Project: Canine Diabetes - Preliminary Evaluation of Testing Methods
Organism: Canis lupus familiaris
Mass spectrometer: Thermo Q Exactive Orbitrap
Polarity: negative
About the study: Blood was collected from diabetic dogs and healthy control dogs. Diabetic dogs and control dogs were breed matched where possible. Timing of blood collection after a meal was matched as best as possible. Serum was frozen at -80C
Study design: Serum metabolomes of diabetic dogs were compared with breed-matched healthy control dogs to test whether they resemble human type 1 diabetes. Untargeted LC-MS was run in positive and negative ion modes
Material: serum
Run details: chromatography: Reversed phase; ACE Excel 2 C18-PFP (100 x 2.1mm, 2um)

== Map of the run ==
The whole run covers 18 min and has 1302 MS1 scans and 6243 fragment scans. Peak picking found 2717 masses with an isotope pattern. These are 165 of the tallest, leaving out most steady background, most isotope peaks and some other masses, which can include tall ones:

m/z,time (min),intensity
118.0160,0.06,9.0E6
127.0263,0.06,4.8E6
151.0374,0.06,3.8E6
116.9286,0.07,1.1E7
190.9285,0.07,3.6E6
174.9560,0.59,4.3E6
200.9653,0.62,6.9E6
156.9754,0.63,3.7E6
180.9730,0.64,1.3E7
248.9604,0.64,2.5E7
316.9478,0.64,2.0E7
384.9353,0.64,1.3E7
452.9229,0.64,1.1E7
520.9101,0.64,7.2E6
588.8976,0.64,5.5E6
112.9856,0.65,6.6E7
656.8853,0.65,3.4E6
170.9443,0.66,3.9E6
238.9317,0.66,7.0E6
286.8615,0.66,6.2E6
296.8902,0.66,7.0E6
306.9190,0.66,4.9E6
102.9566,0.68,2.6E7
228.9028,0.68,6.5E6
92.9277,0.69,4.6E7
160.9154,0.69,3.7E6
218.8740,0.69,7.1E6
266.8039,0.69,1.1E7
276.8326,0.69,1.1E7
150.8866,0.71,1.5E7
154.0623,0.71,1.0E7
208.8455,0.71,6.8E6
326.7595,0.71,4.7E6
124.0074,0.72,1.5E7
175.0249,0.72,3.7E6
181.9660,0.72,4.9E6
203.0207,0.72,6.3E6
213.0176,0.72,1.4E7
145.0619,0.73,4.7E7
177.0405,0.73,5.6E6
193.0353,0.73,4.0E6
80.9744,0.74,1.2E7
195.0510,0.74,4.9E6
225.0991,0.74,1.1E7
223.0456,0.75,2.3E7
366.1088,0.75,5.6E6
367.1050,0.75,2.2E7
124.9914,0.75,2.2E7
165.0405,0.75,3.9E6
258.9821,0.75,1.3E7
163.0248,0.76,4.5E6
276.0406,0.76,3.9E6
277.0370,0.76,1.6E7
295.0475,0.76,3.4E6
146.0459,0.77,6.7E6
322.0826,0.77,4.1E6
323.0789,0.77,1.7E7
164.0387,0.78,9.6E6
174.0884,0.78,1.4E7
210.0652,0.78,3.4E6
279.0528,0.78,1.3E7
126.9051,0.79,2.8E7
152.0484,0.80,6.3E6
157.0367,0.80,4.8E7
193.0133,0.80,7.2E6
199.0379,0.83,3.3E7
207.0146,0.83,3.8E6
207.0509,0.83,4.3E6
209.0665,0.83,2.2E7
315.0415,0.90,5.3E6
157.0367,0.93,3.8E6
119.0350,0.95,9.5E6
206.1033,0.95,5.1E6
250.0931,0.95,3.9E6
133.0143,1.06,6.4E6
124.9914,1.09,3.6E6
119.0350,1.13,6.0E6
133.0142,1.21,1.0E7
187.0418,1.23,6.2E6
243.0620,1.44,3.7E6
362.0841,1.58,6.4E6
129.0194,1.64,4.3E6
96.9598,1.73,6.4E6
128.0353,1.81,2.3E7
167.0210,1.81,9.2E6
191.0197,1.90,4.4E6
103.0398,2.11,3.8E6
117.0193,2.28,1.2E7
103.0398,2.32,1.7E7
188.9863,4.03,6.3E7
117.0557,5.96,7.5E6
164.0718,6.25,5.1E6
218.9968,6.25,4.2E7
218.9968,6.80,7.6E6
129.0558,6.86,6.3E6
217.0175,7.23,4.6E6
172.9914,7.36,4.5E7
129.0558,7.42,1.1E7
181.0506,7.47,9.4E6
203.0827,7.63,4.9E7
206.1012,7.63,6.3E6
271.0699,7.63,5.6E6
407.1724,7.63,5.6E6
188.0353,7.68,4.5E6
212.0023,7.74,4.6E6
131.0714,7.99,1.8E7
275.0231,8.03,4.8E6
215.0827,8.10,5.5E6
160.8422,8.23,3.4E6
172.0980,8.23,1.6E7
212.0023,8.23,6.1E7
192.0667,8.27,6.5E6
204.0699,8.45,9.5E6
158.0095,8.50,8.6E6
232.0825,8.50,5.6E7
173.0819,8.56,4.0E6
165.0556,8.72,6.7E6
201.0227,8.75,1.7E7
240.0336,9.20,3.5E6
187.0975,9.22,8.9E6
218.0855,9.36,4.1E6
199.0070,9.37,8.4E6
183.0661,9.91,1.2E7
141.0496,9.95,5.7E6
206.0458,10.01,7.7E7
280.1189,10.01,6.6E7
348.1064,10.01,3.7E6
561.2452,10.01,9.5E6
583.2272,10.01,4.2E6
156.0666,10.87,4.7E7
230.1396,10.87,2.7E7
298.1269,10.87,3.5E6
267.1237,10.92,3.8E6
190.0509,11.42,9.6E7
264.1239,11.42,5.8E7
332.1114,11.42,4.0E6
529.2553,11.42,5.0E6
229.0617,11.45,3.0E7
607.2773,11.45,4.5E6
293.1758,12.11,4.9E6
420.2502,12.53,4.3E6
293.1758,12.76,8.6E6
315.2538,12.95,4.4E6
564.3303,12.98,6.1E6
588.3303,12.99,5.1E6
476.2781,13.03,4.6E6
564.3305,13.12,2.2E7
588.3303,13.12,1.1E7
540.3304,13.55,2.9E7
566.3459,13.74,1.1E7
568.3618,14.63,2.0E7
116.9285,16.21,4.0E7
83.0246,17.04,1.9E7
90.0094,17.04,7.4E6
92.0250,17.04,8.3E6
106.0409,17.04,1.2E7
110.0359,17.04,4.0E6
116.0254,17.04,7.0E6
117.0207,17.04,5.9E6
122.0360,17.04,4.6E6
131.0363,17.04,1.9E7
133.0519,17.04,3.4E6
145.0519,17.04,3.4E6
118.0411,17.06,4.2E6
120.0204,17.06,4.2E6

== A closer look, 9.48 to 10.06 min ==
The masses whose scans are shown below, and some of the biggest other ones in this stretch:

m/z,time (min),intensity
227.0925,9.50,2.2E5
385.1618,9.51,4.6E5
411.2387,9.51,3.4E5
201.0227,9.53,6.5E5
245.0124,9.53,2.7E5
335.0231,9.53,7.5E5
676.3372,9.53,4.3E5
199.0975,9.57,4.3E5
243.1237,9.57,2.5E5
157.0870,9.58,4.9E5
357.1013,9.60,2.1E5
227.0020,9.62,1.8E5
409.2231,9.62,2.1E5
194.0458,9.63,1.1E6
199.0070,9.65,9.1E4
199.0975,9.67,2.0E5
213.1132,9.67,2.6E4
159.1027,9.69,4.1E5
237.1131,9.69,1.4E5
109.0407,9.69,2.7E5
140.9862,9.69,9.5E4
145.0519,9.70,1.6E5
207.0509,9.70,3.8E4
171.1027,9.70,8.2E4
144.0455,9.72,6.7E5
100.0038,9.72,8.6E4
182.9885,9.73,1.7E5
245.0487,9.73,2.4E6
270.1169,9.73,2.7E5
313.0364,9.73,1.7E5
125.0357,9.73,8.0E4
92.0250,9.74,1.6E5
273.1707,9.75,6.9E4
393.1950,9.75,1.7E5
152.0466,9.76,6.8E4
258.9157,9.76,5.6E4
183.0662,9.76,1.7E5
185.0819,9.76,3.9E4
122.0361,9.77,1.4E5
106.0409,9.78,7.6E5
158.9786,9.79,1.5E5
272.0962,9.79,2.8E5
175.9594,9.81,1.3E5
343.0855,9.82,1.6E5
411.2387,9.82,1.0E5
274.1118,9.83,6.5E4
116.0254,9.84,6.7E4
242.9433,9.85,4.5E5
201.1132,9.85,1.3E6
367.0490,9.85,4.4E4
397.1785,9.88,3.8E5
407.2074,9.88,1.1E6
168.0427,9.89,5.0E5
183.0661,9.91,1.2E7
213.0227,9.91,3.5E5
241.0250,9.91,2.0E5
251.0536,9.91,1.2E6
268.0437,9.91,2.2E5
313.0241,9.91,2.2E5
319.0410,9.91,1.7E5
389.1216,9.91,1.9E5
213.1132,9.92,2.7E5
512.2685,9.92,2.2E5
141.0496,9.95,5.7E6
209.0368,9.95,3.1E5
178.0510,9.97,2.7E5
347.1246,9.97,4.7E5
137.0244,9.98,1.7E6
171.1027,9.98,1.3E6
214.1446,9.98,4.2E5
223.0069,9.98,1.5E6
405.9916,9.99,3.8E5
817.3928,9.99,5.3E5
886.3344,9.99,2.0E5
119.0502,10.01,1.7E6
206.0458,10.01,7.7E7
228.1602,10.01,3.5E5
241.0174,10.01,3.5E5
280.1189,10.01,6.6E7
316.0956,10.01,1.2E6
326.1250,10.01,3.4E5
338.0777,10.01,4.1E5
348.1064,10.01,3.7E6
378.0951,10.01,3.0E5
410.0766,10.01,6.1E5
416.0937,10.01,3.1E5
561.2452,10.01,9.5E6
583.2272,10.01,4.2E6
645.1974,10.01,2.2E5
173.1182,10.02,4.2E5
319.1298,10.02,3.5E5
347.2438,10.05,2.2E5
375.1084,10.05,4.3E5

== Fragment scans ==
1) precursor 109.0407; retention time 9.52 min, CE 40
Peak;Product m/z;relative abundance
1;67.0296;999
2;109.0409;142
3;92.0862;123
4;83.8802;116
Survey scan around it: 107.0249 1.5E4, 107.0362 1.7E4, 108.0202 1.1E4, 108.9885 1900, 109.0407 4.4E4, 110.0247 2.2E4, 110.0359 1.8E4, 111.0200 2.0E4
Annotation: C5H5N2O-; most likely C5H6N2O as [M-H]-. No structure assigned. (p = 0.99).
Annotated peaks:
- 67.0296 C3H3N2- loss of C2H2O
- 109.0409 C5H5N2O- precursor
Structure candidates for C5H6N2O [M-H]-, most likely first:
- 1-Acetylimidazole, CC(=O)n1ccnc1 0.36
- other 0.64

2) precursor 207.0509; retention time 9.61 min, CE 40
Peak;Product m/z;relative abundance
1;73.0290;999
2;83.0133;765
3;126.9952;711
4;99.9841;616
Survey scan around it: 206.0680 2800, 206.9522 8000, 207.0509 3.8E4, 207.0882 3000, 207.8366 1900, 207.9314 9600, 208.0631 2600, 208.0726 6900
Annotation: The ion is C7H11O7-. (p = 0.97).
Annotated peaks:
- 73.0290 C3H5O2-
- 83.0133 C4H3O2-

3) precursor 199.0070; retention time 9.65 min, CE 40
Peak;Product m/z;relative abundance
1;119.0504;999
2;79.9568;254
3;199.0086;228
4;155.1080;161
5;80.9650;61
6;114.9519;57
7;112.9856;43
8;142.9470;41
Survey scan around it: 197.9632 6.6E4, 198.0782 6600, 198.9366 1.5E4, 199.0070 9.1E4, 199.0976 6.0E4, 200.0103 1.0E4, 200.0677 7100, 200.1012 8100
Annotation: C8H7O4S-; most likely C8H8O4S as [M-H]-. No structure assigned. (p = 0.97). Likely class: Organic sulfuric acids and derivatives.
Annotated peaks:
- 80.9650 HO3S-
- 119.0504 C8H7O- loss of SO3
- 199.0086 C8H7O4S- precursor
Structure candidates for C8H8O4S [M-H]-, most likely first:
- (3-ethenylphenyl)oxidanesulfonic acid, C=Cc1cccc(OS(=O)(=O)O)c1 0.19
- 4-vinylphenol sulfate, C=Cc1ccc(OS(=O)(=O)O)cc1 0.10
- 2-phenylethenyl hydrogen sulfate, O=S(=O)(O)OC=Cc1ccccc1 0.04
- other 0.67

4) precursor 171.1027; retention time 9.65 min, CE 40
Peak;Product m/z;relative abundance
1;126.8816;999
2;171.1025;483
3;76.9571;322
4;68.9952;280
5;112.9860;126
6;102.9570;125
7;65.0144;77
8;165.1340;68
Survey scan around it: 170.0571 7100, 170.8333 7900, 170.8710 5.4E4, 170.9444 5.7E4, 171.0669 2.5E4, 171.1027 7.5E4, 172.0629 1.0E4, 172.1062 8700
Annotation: Ion formula probably C9H15O3-. This spectrum alone may not be enough to confirm it. Some main peaks are unassigned, so the spectrum may be mixed. The spectrum may be mixed.

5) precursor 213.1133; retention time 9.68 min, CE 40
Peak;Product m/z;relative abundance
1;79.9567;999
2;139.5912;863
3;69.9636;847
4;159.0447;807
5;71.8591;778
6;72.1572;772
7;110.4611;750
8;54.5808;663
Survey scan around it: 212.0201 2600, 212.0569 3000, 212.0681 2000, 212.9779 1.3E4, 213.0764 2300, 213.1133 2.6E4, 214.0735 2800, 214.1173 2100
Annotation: Ion formula probably C11H17O4-. Some main peaks are unassigned, so the spectrum may be mixed.

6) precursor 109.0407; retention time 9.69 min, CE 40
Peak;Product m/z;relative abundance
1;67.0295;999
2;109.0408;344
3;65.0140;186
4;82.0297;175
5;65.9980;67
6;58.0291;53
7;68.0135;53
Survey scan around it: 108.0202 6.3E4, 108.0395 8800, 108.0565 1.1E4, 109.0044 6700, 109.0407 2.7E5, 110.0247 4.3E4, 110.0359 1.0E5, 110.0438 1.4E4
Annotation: C5H5N2O-; most likely C5H6N2O as [M-H]-. No structure assigned. (p = 0.96).
Annotated peaks:
- 65.0140 C3HN2- loss of C2H4O
- 65.9980 C3NO- loss of C2H5N
- 67.0295 C3H3N2- loss of C2H2O
- 68.0135 C3H2NO- loss of C2H3N
- 82.0297 C4H4NO- loss of HCN
- 109.0408 C5H5N2O- precursor
Structure candidates for C5H6N2O [M-H]-, most likely first:
- N-[(Z)-2-cyanoethenyl]acetamide, CC(=O)NC=CC#N 0.30
- N-(1-cyanoethenyl)acetamide, C=C(C#N)NC(C)=O 0.12
- 1-Acetylimidazole, CC(=O)n1ccnc1 0.04
- other 0.54

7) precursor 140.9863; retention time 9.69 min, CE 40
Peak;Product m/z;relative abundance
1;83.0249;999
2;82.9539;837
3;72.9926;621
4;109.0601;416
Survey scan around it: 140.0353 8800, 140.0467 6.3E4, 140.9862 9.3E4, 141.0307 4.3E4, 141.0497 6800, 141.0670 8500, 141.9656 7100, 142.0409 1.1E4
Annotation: Ion formula probably C2H5O5S-. Some main peaks are unassigned, so the spectrum may be mixed.

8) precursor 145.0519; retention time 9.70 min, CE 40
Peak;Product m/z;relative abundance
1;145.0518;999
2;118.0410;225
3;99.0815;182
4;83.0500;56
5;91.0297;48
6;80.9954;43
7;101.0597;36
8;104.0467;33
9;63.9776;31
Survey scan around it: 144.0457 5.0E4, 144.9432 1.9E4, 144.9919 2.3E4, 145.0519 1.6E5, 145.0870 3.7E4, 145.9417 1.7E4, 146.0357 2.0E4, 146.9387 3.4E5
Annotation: Ion formula probably C7H5N4-.

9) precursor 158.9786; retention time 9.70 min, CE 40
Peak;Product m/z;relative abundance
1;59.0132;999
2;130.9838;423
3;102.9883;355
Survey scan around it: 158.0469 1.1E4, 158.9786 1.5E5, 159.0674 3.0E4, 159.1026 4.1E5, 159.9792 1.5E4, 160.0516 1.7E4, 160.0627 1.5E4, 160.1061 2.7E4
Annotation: Reads as magnesium adduct ion (MgC3H3O6-). This scan alone may not settle the call. (p = 0.84) The spectrum may be mixed.

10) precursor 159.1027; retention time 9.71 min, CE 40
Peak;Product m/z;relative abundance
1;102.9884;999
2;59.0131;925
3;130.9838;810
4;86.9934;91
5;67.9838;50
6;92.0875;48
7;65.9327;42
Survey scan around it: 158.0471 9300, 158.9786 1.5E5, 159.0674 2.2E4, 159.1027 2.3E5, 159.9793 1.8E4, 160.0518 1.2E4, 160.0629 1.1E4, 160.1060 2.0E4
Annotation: The ion is C8H15O3-. Some main peaks are unassigned, so the spectrum may be mixed.

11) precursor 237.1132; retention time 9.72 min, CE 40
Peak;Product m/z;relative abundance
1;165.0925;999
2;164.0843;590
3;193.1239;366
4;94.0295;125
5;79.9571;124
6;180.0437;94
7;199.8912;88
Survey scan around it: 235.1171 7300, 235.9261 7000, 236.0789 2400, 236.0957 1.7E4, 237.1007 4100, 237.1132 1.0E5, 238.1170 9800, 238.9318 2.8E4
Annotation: C13H17O4-; most likely C13H18O4 as [M-H]-. No structure assigned. (p = 0.98). Likely class: Benzene and substituted derivatives.
Annotated peaks:
- 164.0843 C10H12O2-•
- 165.0925 C10H13O2- loss of C3H4O2
- 193.1239 C12H17O2- loss of CO2
Structure candidates for C13H18O4 [M-H]-, most likely first:
- 2-(3-tert-butyl-4-hydroxyphenoxy)propanoic acid, CC(Oc1ccc(O)c(C(C)(C)C)c1)C(=O)O 0.39
- other 0.61

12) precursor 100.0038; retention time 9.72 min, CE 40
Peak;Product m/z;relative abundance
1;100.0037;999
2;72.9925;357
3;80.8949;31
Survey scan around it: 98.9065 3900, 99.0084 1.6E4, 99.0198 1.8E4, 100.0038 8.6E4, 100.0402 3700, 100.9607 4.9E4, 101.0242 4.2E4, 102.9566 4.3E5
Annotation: The ion is C3H2NO3-. This scan alone may not settle the call. (p = 0.92).
Annotated peaks:
- 72.9925 C2HO3- loss of HCN
- 100.0037 C3H2NO3- precursor

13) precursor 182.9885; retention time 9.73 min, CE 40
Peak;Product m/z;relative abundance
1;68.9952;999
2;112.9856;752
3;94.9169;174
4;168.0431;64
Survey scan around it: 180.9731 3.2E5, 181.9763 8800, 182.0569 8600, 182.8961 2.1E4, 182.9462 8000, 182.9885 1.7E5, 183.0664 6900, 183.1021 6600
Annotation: The ion is C3HF6O2-. (p = 0.99). Likely class: Organooxygen compounds.
Annotated peaks:
- 68.9952 CF3-
- 112.9856 C2F3O2- loss of CHF3

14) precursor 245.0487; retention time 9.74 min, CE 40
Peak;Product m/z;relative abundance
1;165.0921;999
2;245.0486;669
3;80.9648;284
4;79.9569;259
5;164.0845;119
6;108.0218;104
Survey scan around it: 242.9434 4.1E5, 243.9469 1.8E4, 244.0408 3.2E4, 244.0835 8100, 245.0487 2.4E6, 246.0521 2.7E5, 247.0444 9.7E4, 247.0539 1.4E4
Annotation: The ion is C10H13O5S-. (p = 1.00).
Annotated peaks:
- 80.9648 HO3S-
- 108.0218 C6H4O2-•
- 164.0845 C10H12O2-•
- 165.0921 C10H13O2- loss of SO3
- 245.0486 C10H13O5S- precursor

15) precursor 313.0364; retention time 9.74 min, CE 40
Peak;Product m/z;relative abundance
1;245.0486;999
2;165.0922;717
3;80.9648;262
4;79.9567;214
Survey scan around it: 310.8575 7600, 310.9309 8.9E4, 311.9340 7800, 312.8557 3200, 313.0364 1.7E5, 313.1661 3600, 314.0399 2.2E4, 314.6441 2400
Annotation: C11H14NaO7S-; most likely C10H14O5S as [M-H+HCOONa]-. No structure assigned. (p = 0.86). Likely class: Organic sulfuric acids and derivatives. This ion alone may not settle the call.
Annotated peaks:
- 80.9648 HO3S-
- 165.0922 C10H13O2-
- 245.0486 C10H13O5S- loss of CHNaO2

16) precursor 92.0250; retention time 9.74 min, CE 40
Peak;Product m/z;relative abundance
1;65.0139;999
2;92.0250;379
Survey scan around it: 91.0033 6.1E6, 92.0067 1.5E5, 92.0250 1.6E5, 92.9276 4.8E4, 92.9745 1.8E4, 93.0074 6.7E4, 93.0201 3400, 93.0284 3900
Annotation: C4H2N3-; most likely C4H3N3 as [M-H]-. No structure assigned. (p = 0.99). Likely class: Organonitrogen compounds.
Annotated peaks:
- 65.0139 C3HN2- loss of HCN
- 92.0250 C4H2N3- precursor
Structure candidates for C4H3N3 [M-H]-, most likely first:
- 2-(aminomethylidene)propanedinitrile, N#CC(C#N)=CN 0.29
- 2-aminobut-2-enedinitrile, N#CC=C(N)C#N 0.05
- 1H-pyrazole-4-carbonitrile, N#Cc1cn[nH]c1 0.04
- other 0.62

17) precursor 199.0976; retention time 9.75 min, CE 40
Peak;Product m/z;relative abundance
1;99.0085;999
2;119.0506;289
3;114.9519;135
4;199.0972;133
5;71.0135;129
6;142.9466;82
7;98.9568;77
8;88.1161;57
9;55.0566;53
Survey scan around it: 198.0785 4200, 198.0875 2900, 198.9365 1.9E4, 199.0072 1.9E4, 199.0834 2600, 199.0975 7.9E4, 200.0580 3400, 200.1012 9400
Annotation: The ion is C10H15O4-. (p = 0.95).
Annotated peaks:
- 71.0135 C3H3O2-
- 99.0085 C4H3O3-
- 119.0506 C8H7O-
- 199.0972 C10H15O4- precursor

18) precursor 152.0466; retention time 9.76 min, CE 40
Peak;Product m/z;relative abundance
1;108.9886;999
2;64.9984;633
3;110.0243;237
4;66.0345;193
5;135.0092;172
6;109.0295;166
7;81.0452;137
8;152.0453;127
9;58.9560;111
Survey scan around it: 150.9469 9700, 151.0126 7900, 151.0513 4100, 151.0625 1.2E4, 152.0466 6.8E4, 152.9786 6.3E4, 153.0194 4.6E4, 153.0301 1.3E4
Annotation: Ion formula probably C6H6N3O2-. Some main peaks are unassigned, so the spectrum may be mixed.

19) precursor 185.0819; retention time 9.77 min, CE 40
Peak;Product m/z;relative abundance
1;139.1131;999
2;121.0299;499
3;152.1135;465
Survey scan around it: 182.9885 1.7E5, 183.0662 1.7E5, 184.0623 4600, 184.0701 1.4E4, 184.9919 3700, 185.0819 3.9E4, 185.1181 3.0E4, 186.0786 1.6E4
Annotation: Ion formula probably C9H13O4-. The spectrum may be mixed.

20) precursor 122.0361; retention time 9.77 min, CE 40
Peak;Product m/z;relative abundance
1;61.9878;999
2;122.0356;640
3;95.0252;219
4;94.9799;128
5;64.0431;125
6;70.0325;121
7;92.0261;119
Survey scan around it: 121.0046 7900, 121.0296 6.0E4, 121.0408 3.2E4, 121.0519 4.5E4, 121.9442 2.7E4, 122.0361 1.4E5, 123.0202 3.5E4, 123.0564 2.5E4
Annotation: Ion formula probably C5H4N3O-. May be an in-source fragment.

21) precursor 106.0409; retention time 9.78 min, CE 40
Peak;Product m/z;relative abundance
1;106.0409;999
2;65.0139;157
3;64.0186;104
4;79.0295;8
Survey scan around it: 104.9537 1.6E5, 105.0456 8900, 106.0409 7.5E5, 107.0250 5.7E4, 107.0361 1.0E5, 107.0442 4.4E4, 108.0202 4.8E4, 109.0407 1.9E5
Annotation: C5H4N3-; most likely C5H5N3 as [M-H]-. No structure assigned. (p = 0.98).
Annotated peaks:
- 64.0186 C4H2N- loss of CH2N2
- 65.0139 C3HN2- loss of C2H3N
- 79.0295 C4H3N2- loss of HCN
- 106.0409 C5H4N3- precursor
Structure candidates for C5H5N3 [M-H]-, most likely first:
- 2-(1-aminoethylidene)propanedinitrile, CC(N)=C(C#N)C#N 0.06
- CC(CC#N)=NC#N (in silico) 0.05
- other 0.89

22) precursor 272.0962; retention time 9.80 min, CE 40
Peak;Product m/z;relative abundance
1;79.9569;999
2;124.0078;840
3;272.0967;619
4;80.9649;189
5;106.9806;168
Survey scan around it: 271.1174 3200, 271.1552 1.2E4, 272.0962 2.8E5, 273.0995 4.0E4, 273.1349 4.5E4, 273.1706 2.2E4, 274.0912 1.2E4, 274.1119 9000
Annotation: C12H18NO4S-; most likely C12H19NO4S as [M-H]-. No structure assigned. (p = 0.99).
Annotated peaks:
- 80.9649 HO3S-
- 106.9806 C2H3O3S-
- 124.0078 C2H6NO3S-
- 272.0967 C12H18NO4S- precursor

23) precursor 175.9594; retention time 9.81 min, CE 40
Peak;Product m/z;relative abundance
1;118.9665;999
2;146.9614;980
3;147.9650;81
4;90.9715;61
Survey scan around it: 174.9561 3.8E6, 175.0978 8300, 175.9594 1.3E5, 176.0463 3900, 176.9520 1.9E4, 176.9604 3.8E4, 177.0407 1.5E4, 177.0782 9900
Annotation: Reads as inorganic or metal-containing ion. (p = 0.80)

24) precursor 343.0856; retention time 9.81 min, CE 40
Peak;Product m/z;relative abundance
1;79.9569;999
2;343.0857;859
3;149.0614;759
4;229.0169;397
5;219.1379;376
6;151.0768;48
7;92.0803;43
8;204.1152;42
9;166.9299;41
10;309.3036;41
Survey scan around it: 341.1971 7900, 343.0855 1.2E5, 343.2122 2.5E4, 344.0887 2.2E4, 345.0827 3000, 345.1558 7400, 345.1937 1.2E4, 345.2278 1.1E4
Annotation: C15H19O7S-; most likely C15H20O7S as [M-H]-. No structure assigned. (p = 0.83).
Annotated peaks:
- 149.0614 C9H9O2-
- 151.0768 C9H11O2-
- 229.0169 C9H9O5S-
- 343.0857 C15H19O7S- precursor
Structure candidates for C15H20O7S [M-H]-, most likely first:
- gamma-CEHC sulfate, Cc1c(OS(=O)(=O)O)cc2c(c1C)OC(C)(CCC(=O)O)CC2 0.50
- other 0.50

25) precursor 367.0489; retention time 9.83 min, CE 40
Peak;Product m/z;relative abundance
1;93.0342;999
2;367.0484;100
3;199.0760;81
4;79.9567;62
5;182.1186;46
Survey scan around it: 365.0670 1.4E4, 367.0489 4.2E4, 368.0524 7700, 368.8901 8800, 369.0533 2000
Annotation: Tentatively O=S(=O)(O)Oc1ccc(C2COc3cc(O)ccc3C2)cc1 or a related isomer (C15H14O6S, [M+HCOO]-). This ion alone may not settle the call. (p = 0.50).
Annotated peaks:
- 93.0342 C6H5O-
- 199.0760 C13H11O2-
- 367.0484 C16H15O8S- precursor

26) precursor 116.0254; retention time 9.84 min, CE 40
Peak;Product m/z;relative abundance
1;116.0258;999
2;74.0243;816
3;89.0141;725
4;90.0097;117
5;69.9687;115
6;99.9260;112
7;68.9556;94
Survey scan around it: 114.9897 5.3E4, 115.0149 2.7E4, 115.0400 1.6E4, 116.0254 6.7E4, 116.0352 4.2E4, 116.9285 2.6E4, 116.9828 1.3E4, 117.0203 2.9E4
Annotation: C6H2N3-; most likely C6H3N3 as [M-H]-. No structure assigned.

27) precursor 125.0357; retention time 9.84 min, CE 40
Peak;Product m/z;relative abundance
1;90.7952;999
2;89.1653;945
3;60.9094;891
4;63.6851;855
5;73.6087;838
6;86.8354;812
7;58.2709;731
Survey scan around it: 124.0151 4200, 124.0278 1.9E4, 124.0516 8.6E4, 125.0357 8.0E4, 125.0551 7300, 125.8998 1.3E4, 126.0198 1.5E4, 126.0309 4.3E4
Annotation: The ion is C5H5N2O2-. This scan alone may not settle the call. Some main peaks are unassigned, so the spectrum may be mixed.

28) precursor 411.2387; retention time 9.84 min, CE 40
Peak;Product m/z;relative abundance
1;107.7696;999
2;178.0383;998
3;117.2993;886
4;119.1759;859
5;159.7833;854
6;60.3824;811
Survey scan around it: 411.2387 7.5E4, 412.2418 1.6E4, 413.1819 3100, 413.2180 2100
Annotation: The ion is C22H35O7-. This scan alone may not settle the call. Some main peaks are unassigned, so the spectrum may be mixed.

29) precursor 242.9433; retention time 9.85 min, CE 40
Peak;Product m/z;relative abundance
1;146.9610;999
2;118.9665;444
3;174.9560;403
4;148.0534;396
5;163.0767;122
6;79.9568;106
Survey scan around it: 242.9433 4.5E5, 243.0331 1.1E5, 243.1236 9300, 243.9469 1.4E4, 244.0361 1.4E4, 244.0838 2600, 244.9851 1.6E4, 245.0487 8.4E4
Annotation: Reads as inorganic or metal-containing ion. This scan alone may not settle the call. (p = 0.78)

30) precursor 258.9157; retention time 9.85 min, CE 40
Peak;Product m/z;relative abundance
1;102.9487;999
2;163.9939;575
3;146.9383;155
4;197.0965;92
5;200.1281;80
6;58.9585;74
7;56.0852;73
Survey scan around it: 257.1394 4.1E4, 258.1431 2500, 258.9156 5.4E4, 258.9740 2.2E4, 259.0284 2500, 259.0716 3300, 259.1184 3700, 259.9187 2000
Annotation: Reads as inorganic or metal-containing ion. (p = 0.80)

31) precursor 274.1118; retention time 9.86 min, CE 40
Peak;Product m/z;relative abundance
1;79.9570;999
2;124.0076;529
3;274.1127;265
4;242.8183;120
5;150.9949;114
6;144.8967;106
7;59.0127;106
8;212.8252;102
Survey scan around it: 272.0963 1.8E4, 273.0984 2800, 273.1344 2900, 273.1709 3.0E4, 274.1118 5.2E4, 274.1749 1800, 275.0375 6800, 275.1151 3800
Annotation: The ion is C12H20NO4S-. This ion alone may not settle the call. (p = 0.95).
Annotated peaks:
- 124.0076 C2H6NO3S-
- 274.1127 C12H20NO4S- precursor

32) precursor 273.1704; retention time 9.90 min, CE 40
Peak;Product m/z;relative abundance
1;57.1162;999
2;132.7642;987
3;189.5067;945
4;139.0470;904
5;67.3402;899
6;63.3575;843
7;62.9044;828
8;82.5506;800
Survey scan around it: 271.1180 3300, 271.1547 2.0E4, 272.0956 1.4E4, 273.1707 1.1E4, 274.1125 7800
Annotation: The ion is C14H25O5-. This scan alone may not settle the call. Some main peaks are unassigned, so the spectrum may be mixed.

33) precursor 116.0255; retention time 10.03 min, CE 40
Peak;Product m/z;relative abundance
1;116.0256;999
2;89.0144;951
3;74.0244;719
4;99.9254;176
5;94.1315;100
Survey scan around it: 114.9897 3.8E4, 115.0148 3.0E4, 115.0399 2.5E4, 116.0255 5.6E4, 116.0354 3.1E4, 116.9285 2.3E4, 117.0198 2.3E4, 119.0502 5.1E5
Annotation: C6H2N3-; most likely C6H3N3 as [M-H]-. No structure assigned.

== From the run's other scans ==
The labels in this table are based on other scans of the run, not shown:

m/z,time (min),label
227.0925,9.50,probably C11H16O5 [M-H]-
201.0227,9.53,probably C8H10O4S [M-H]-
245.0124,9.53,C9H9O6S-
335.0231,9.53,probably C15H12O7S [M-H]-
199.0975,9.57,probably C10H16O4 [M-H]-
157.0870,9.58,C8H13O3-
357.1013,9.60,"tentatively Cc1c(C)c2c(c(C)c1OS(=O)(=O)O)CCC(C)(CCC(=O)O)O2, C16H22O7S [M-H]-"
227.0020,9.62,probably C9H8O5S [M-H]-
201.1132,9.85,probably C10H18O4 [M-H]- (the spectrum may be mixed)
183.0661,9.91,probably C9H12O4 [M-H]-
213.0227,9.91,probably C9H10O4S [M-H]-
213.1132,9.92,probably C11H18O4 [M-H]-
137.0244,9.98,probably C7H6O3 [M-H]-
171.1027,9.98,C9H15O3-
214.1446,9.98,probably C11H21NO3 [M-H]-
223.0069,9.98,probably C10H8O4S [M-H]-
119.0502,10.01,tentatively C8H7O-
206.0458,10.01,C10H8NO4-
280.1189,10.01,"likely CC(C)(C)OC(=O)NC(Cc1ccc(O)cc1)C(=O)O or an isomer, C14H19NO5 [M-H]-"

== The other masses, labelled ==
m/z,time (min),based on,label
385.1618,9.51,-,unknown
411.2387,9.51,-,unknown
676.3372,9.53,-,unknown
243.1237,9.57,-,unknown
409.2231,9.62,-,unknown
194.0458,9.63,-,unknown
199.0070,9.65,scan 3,probably C8H8O4S [M-H]-
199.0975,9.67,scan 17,C10H15O4-
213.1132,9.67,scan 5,tentatively C11H17O4- (the spectrum may be mixed)
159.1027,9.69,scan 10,probably C8H15O3- (the spectrum may be mixed)
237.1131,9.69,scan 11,probably C13H18O4 [M-H]-
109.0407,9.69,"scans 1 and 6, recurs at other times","probably C5H6N2O [M-H]- (perhaps background, or a peak's tail)"
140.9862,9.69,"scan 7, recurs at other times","tentatively C2H5O5S- (the spectrum may be mixed) (perhaps background, or a peak's tail)"
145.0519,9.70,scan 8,tentatively C7H5N4-
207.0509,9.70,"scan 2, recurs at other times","C7H11O7- (perhaps background, or a peak's tail)"
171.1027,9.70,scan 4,tentatively C9H15O3- (the spectrum may be mixed)
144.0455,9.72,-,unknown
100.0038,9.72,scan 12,probably C3H2NO3-
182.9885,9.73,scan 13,C3HF6O2-
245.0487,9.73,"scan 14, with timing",probably [M-H]- of the molecule that gives 313.0364 (C10H14O5S)
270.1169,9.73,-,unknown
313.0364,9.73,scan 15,probably C10H14O5S [M-H+HCOONa]-
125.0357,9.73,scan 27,probably C5H5N2O2- (the spectrum may be mixed)
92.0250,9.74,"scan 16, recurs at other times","probably C4H3N3 [M-H]- (perhaps background, or a peak's tail)"
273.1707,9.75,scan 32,probably C14H25O5- (the spectrum may be mixed)
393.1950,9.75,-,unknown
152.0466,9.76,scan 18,tentatively C6H6N3O2- (the spectrum may be mixed)
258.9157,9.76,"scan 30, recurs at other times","probably an inorganic or metal-containing ion (perhaps background, or a peak's tail)"
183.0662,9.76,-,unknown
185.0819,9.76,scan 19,tentatively C9H13O4- (the spectrum may be mixed)
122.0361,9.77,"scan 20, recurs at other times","tentatively C5H4N3O- (perhaps background, or a peak's tail)"
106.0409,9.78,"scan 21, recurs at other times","probably C5H5N3 [M-H]- (perhaps background, or a peak's tail)"
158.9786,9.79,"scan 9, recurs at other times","probably a magnesium adduct ion (perhaps background, or a peak's tail)"
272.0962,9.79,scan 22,probably C12H19NO4S [M-H]-
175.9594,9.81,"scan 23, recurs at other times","probably an inorganic or metal-containing ion (perhaps background, or a peak's tail)"
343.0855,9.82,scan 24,probably C15H20O7S [M-H]-
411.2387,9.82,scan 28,probably C22H35O7- (the spectrum may be mixed)
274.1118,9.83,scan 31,probably C12H20NO4S-
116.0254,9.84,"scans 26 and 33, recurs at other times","probably C6H3N3 [M-H]- (perhaps background, or a peak's tail)"
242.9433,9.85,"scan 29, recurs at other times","probably an inorganic or metal-containing ion (perhaps background, or a peak's tail)"
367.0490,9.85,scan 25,"tentatively O=S(=O)(O)Oc1ccc(C2COc3cc(O)ccc3C2)cc1 or an isomer, C15H14O6S [M+HCOO]-"
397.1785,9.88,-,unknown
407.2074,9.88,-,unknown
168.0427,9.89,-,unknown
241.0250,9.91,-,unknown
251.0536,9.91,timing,probably [M-H+HCOONa]- of the molecule that gives 183.0661 (C9H12O4)
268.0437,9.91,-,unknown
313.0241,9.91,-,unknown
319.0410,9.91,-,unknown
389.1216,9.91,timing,probably [2M+Na-2H]- of the molecule that gives 183.0661 (C9H12O4)
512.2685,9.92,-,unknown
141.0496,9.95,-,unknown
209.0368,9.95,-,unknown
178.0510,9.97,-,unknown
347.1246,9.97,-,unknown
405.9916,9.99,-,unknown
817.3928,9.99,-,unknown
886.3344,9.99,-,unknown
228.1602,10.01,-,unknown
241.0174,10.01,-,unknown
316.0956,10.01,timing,probably [M+Cl]- of the molecule that gives 280.1189 (likely CC(C)(C)OC(=O)NC(Cc1ccc(O)cc1)C(=O)O or an isomer)
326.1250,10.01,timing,probably [M+HCOO]- of the molecule that gives 280.1189 (likely CC(C)(C)OC(=O)NC(Cc1ccc(O)cc1)C(=O)O or an isomer)
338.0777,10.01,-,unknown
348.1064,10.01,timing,probably [M-H+HCOONa]- of the molecule that gives 280.1189 (likely CC(C)(C)OC(=O)NC(Cc1ccc(O)cc1)C(=O)O or an isomer)
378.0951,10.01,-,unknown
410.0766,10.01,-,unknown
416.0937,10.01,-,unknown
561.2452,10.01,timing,probably [2M-H]- of the molecule that gives 280.1189 (likely CC(C)(C)OC(=O)NC(Cc1ccc(O)cc1)C(=O)O or an isomer)
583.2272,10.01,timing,probably [2M+Na-2H]- of the molecule that gives 280.1189 (likely CC(C)(C)OC(=O)NC(Cc1ccc(O)cc1)C(=O)O or an isomer)
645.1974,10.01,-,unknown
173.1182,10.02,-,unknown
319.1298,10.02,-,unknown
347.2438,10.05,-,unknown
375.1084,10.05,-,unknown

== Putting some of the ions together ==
- At 9.73 min, 2 masses probably come from one molecule, C10H14O5S: 313.0364 [M-H+HCOONa]- and 245.0487 [M-H]-.
- At 9.91 min, 3 masses probably come from one molecule, C9H12O4: 183.0661 [M-H]-, 251.0536 [M-H+HCOONa]- and 389.1216 [2M+Na-2H]-.
- At 10.01 min, 6 masses probably come from one molecule, likely CC(C)(C)OC(=O)NC(Cc1ccc(O)cc1)C(=O)O or an isomer (C14H19NO5): 280.1189 [M-H]-, 326.1250 [M+HCOO]-, 316.0956 [M+Cl]-, 348.1064 [M-H+HCOONa]-, 561.2452 [2M-H]- and 583.2272 [2M+Na-2H]-.